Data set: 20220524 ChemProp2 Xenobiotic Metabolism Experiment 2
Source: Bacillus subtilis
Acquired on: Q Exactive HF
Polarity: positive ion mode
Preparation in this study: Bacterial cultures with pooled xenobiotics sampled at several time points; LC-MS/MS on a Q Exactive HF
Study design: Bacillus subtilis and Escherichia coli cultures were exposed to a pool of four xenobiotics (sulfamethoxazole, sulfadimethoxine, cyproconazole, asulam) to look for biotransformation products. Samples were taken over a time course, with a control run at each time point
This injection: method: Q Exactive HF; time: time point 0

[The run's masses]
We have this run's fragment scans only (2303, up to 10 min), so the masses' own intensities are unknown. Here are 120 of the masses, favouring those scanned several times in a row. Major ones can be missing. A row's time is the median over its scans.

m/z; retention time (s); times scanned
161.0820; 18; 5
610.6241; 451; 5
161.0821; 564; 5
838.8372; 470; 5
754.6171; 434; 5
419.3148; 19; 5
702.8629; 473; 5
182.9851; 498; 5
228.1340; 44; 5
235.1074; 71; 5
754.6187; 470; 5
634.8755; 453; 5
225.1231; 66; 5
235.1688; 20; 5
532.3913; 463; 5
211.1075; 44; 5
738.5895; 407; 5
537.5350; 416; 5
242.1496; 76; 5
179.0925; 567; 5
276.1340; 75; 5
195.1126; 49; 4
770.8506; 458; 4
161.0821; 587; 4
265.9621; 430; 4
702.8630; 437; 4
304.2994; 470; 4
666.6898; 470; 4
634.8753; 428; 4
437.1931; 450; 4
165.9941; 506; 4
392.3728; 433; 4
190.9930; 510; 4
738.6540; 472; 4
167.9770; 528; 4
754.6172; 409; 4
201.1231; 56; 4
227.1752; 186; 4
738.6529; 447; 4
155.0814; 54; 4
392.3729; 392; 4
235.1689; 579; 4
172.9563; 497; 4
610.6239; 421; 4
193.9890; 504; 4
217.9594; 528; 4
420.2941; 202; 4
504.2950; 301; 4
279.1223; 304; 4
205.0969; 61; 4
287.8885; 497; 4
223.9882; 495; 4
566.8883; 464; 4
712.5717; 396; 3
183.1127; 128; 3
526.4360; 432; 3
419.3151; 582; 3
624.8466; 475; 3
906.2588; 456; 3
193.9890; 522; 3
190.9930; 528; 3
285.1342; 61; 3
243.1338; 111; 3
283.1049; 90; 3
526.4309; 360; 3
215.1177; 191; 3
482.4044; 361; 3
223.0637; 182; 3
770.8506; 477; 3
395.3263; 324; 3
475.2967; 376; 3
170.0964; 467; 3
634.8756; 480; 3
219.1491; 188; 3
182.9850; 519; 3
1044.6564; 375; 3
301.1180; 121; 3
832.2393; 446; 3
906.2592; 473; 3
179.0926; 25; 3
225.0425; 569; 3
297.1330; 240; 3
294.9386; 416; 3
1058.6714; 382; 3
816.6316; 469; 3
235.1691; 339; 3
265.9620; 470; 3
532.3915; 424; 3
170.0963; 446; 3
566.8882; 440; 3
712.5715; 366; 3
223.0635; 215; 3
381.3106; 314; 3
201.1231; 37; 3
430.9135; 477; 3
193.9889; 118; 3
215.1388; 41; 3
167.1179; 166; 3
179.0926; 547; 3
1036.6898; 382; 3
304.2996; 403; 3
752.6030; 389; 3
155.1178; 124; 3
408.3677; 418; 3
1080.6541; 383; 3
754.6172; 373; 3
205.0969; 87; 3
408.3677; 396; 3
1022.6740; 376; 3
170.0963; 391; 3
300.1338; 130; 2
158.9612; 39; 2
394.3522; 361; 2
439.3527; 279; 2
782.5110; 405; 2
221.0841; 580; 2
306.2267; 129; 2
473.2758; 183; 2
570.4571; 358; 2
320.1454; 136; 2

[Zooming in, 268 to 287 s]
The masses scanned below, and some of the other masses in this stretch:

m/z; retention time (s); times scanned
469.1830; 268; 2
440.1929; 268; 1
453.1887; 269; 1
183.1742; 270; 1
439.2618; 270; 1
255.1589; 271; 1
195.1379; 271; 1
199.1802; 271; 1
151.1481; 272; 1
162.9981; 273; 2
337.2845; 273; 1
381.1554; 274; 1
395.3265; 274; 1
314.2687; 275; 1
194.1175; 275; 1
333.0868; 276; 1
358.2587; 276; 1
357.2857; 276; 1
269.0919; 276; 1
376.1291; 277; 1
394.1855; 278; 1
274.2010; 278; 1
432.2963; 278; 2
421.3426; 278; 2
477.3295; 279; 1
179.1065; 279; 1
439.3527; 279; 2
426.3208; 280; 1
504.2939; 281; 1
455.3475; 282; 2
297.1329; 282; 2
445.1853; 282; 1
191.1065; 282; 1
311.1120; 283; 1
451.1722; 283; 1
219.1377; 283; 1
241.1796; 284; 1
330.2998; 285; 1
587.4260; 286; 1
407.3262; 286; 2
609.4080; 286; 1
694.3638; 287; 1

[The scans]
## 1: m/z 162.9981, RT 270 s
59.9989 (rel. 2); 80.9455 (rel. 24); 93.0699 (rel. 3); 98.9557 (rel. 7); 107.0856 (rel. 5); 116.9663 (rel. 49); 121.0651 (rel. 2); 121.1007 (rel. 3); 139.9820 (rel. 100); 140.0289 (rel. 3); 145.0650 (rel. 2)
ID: Likely inorganic or metal-containing ion. Estimated probability 0.80.

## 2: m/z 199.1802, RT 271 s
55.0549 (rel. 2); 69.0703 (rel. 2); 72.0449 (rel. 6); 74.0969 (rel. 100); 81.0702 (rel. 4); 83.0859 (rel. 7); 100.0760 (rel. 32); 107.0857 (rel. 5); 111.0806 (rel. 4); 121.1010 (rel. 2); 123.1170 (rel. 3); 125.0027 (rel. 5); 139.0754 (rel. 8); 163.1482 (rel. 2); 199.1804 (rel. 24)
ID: C11H23N2O+; most likely C11H22N2O as [M+H]+. No structure assigned. Estimated probability 0.94.
Annotated peaks:
m/z 72.0449 C3H6NO+
m/z 74.0969 C4H12N+
m/z 81.0702 C6H9+
m/z 83.0859 C6H11+
m/z 100.0760 C5H10NO+ loss of C6H13N
m/z 107.0857 C8H11+
m/z 111.0806 C7H11O+ loss of C4H12N2
m/z 199.1804 C11H23N2O+ (precursor)
Possible structures for C11H22N2O [M+H]+ (probability):
3-cyclohexyl-1,1-diethylurea, CCN(CC)C(=O)NC1CCCCC1: 0.20
none of these: 0.80

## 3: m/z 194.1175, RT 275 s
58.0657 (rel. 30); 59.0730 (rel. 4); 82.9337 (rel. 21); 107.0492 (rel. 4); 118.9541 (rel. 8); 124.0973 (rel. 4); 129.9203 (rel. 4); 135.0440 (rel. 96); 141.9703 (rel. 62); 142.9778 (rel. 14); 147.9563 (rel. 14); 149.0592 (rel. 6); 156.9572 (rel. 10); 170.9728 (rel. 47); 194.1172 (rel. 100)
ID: Composition C11H16NO2+; not identified further. This scan alone may not settle the call.

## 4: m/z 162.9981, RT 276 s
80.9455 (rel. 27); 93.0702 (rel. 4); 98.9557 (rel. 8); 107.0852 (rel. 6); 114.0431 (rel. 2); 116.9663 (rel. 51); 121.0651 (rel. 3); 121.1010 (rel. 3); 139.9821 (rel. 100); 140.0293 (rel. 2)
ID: Likely inorganic or metal-containing ion. Estimated probability 0.80.

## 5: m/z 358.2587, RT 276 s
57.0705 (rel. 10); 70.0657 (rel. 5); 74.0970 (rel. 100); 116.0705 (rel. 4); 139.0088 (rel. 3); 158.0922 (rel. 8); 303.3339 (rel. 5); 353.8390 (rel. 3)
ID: Ion formula probably C19H36NO5+. Estimated probability 0.80.
Annotated peaks:
m/z 57.0705 C4H9+
m/z 70.0657 C4H8N+
m/z 74.0970 C4H12N+
m/z 116.0705 C5H10NO2+

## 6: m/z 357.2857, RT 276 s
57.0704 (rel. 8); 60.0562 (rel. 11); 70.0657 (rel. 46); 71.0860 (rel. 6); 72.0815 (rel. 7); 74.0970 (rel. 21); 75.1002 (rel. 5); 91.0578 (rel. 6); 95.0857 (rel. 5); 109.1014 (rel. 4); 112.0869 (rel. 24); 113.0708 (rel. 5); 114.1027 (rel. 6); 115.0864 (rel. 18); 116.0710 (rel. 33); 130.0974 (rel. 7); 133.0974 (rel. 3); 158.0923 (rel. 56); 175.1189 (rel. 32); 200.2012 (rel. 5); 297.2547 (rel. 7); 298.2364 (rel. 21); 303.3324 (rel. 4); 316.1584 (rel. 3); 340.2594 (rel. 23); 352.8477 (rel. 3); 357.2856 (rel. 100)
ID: Level 2: Arg-C12:0 | C18H36N4O3 | [M+H]+ | CCCCCCCCCCCC(=O)NC(CCCNC(=N)N)C(=O)O The spectrum does not place double bonds or branches.
Annotated peaks:
m/z 57.0704 C4H9+
m/z 70.0657 C4H8N+
m/z 71.0860 C5H11+
m/z 72.0815 C4H10N+
m/z 95.0857 C7H11+
m/z 109.1014 C8H13+
m/z 112.0869 C5H10N3+
m/z 113.0708 C5H9N2O+
m/z 114.1027 C5H12N3+
m/z 115.0864 C5H11N2O+
m/z 116.0710 C5H10NO2+
m/z 130.0974 C5H12N3O+
m/z 133.0974 C5H13N2O2+
m/z 158.0923 C6H12N3O2+
m/z 175.1189 C6H15N4O2+
m/z 200.2012 C12H26NO+
m/z 297.2547 C17H33N2O2+ loss of CH4N2O
m/z 340.2594 C18H34N3O3+ loss of NH3
m/z 357.2856 C18H37N4O3+ (precursor)

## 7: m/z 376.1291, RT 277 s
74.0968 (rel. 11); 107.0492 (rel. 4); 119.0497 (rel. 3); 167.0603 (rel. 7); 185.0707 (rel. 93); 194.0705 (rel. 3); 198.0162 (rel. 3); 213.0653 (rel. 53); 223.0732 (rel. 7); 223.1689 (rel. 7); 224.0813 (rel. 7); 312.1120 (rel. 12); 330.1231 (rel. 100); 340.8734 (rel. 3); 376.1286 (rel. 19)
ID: C21H18N3O4+; most likely C21H17N3O4 as [M+H]+. No structure assigned. Estimated probability 0.99.
Annotated peaks:
m/z 167.0603 C11H7N2+
m/z 185.0707 C11H9N2O+
m/z 213.0653 C12H9N2O2+
m/z 224.0813 C13H10N3O+
m/z 330.1231 C20H16N3O2+ loss of CH2O2
m/z 376.1286 C21H18N3O4+ (precursor)
Possible structures for C21H17N3O4 [M+H]+ (probability):
O=C(NC(Cc1ccc(O)cc1)C(=O)O)c1nccc2c1[nH]c1ccccc12 (in silico): 0.16
O=C(NC(Cc1ccc(O)cc1)C(=O)O)c1cc2c(cn1)[nH]c1ccccc12: 0.11
none of these: 0.73

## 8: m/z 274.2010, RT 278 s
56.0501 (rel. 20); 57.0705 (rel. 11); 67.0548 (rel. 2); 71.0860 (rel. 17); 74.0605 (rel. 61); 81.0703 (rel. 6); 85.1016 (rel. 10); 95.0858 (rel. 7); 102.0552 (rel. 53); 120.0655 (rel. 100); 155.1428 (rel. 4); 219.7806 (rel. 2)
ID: C14H28NO4+; most likely C14H27NO4 as [M+H]+. No structure assigned. Estimated probability 1.00. Likely class: Carboxylic acids and derivatives.
Annotated peaks:
m/z 56.0501 C3H6N+
m/z 57.0705 C4H9+
m/z 71.0860 C5H11+
m/z 74.0605 C3H8NO+
m/z 81.0703 C6H9+
m/z 85.1016 C6H13+
m/z 95.0858 C7H11+
m/z 102.0552 C4H8NO2+
m/z 120.0655 C4H10NO3+
m/z 155.1428 C10H19O+
Possible structures for C14H27NO4 [M+H]+ (probability):
Thr-C10:0, CCCCCCCCCC(=O)NC(C(=O)O)C(C)O (in silico): 0.11
none of these: 0.89

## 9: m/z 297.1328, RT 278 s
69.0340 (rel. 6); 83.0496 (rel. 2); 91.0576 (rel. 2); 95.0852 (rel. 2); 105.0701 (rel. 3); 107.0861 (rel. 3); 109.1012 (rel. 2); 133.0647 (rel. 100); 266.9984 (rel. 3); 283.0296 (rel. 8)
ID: C15H21O6+; most likely C15H20O6 as [M+H]+. No structure assigned. Estimated probability 0.94.
Annotated peaks:
m/z 69.0340 C4H5O+
m/z 133.0647 C9H9O+

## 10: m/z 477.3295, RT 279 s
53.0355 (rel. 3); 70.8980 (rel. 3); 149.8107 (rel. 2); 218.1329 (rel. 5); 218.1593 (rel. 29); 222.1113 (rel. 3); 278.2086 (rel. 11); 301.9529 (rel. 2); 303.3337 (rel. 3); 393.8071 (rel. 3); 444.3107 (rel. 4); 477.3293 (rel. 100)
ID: Composition C25H46N2NaO5+; not identified further. Another ion of the same compound would help confirm this.

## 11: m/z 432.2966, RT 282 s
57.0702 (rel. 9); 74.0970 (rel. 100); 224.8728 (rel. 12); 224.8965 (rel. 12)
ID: Ion formula probably C22H42NO7+. This scan alone may not settle the call. Estimated probability 0.55.
Annotated peaks:
m/z 57.0702 C4H9+

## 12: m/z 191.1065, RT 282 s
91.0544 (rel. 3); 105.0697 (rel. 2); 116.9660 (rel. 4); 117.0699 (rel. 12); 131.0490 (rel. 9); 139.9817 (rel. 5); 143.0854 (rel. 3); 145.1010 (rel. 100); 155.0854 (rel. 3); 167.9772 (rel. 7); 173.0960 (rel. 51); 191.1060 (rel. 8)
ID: Likely Butylphthalide, CCCCC1OC(=O)c2ccccc21 (C12H14O2, [M+H]+). Estimated probability 0.74.
Annotated peaks:
m/z 117.0699 C9H9+ loss of C3H6O2
m/z 131.0490 C9H7O+ loss of C3H8O
m/z 145.1010 C11H13+ loss of CH2O2
m/z 173.0960 C12H13O+ loss of H2O
m/z 191.1060 C12H15O2+ (precursor)
Possible structures for C12H14O2 [M+H]+ (probability):
Butylphthalide, CCCCC1OC(=O)c2ccccc21: 0.74
none of these: 0.26

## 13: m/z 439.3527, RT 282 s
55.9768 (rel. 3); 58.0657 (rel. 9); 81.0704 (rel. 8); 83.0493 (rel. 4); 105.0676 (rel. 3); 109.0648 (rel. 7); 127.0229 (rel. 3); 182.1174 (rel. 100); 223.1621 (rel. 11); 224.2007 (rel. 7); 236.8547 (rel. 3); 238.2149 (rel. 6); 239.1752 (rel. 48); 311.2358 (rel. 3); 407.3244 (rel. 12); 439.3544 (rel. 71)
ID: Ion formula probably C25H47N2O4+. Estimated probability 0.73.
Annotated peaks:
m/z 58.0657 C3H8N+
m/z 81.0704 C6H9+
m/z 83.0493 C5H7O+
m/z 109.0648 C7H9O+
m/z 182.1174 C10H16NO2+
m/z 224.2007 C14H26NO+
m/z 239.1752 C13H23N2O2+
m/z 439.3544 C25H47N2O4+ (precursor)

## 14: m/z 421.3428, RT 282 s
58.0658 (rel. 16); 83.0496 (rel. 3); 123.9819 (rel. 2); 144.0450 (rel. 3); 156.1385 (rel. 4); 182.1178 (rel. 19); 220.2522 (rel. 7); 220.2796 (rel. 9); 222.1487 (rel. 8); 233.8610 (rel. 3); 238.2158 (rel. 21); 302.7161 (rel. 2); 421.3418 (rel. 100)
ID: Ion formula probably C25H45N2O3+. This scan alone may not settle the call. Estimated probability 0.69.
Annotated peaks:
m/z 58.0658 C3H8N+
m/z 83.0496 C5H7O+
m/z 144.0450 C9H6NO+
m/z 156.1385 C9H18NO+
m/z 182.1178 C10H16NO2+
m/z 222.1487 C13H20NO2+
m/z 238.2158 C15H28NO+
m/z 421.3418 C25H45N2O3+ (precursor)
Possible structures for C25H44N2O3 [M+H]+ (probability):
CC1(C)CC2(CC(C)(C)N1)OC1(CCCCCCCCCCC1)N(CC1CO1)C2=O: 0.25
CC1(C)CC2(CN(CC3CO3)C3(CCCCCCCCCCC3)O2)C(=O)C(C)(C)N1: 0.10
none of these: 0.65

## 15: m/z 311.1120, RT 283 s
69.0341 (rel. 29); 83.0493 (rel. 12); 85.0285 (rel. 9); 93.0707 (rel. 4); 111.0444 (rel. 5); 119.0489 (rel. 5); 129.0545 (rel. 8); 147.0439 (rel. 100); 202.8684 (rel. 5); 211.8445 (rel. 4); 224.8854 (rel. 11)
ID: Level 3: related to the [M+H-H2O]+ ion of Glucopyranose, 1-O-[(2E)-3-(2-hydroxyphenyl)-1-oxo-2-propen-1-yl]-, O=C(C=Cc1ccccc1O)OC1OC(CO)C(O)C(O)C1O, with +H2 (+2.0157 Da). 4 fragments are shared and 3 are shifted. That gives C15H19O7+. The formula is firmer than the structure.
Annotated peaks:
m/z 69.0341 C4H5O+
m/z 83.0493 C5H7O+
m/z 85.0285 C4H5O2+
m/z 93.0707 C7H9+
m/z 111.0444 C6H7O2+
m/z 119.0489 C8H7O+
m/z 147.0439 C9H7O2+

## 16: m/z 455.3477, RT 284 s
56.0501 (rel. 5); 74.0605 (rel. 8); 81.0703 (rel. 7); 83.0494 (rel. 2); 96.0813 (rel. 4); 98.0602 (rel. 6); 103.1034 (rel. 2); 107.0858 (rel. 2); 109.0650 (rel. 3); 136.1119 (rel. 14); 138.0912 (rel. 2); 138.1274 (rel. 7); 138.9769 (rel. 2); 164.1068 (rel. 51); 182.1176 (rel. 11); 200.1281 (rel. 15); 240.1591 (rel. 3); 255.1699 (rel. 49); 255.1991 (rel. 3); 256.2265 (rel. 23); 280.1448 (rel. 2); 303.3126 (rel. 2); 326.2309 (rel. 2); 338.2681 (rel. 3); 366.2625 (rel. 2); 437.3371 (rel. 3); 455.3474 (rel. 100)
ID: Composition C25H47N2O5+; not identified further. Estimated probability 0.98.
Annotated peaks:
m/z 56.0501 C3H6N+
m/z 74.0605 C3H8NO+
m/z 81.0703 C6H9+
m/z 83.0494 C5H7O+
m/z 96.0813 C6H10N+
m/z 98.0602 C5H8NO+
m/z 109.0650 C7H9O+
m/z 136.1119 C9H14N+
m/z 138.1274 C9H16N+
m/z 164.1068 C10H14NO+
m/z 182.1176 C10H16NO2+
m/z 200.1281 C10H18NO3+
m/z 240.1591 C13H22NO3+
m/z 255.1699 C13H23N2O3+
m/z 256.2265 C15H30NO2+
m/z 437.3371 C25H45N2O4+ loss of H2O
m/z 455.3474 C25H47N2O5+ (precursor)

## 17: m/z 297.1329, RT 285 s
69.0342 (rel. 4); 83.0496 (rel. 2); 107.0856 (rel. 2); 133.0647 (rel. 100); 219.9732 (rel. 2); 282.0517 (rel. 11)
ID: C15H21O6+; most likely C15H20O6 as [M+H]+. No structure assigned. Estimated probability 0.90.
Annotated peaks:
m/z 133.0647 C9H9O+

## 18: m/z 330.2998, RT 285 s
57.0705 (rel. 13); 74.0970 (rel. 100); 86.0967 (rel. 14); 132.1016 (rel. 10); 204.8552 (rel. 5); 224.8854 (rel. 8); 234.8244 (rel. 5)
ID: Composition C19H40NO3+; not identified further. Estimated probability 0.99.
Annotated peaks:
m/z 57.0705 C4H9+
m/z 74.0970 C4H12N+
m/z 86.0967 C5H12N+
m/z 132.1016 C6H14NO2+

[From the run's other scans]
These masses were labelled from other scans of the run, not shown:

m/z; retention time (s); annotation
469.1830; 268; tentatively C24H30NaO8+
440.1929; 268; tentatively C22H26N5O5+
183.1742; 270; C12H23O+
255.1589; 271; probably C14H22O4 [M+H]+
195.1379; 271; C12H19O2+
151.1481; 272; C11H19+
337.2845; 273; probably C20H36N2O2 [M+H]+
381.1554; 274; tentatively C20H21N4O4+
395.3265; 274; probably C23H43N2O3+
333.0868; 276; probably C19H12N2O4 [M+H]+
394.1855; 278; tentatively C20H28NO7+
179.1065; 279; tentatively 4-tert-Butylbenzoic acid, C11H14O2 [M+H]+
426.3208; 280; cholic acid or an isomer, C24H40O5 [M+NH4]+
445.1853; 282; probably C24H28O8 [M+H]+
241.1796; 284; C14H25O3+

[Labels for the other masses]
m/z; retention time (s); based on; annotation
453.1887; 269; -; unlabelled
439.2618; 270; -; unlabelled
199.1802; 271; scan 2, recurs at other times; probably C11H22N2O [M+H]+ (perhaps background, or a peak's tail)
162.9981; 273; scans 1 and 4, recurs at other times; probably an inorganic or metal-containing ion (perhaps background, or a peak's tail)
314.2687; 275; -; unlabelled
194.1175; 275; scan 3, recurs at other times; probably C11H16NO2+ (perhaps background, or a peak's tail)
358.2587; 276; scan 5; tentatively C19H36NO5+
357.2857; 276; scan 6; putatively Arg-C12:0 or an isomer, C18H36N4O3 [M+H]+
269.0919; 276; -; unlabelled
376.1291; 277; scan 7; probably C21H17N3O4 [M+H]+
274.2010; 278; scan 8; probably C14H27NO4 [M+H]+
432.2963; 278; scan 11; tentatively C22H42NO7+
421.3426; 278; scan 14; tentatively C25H45N2O3+
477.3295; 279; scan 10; probably C25H46N2NaO5+
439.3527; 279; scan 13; tentatively C25H47N2O4+
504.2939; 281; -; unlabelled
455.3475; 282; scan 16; C25H47N2O5+
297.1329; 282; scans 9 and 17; probably C15H20O6 [M+H]+
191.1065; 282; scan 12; likely Butylphthalide, C12H14O2 [M+H]+
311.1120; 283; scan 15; C15H19O7+
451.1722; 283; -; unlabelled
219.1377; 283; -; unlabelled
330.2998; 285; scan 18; C19H40NO3+
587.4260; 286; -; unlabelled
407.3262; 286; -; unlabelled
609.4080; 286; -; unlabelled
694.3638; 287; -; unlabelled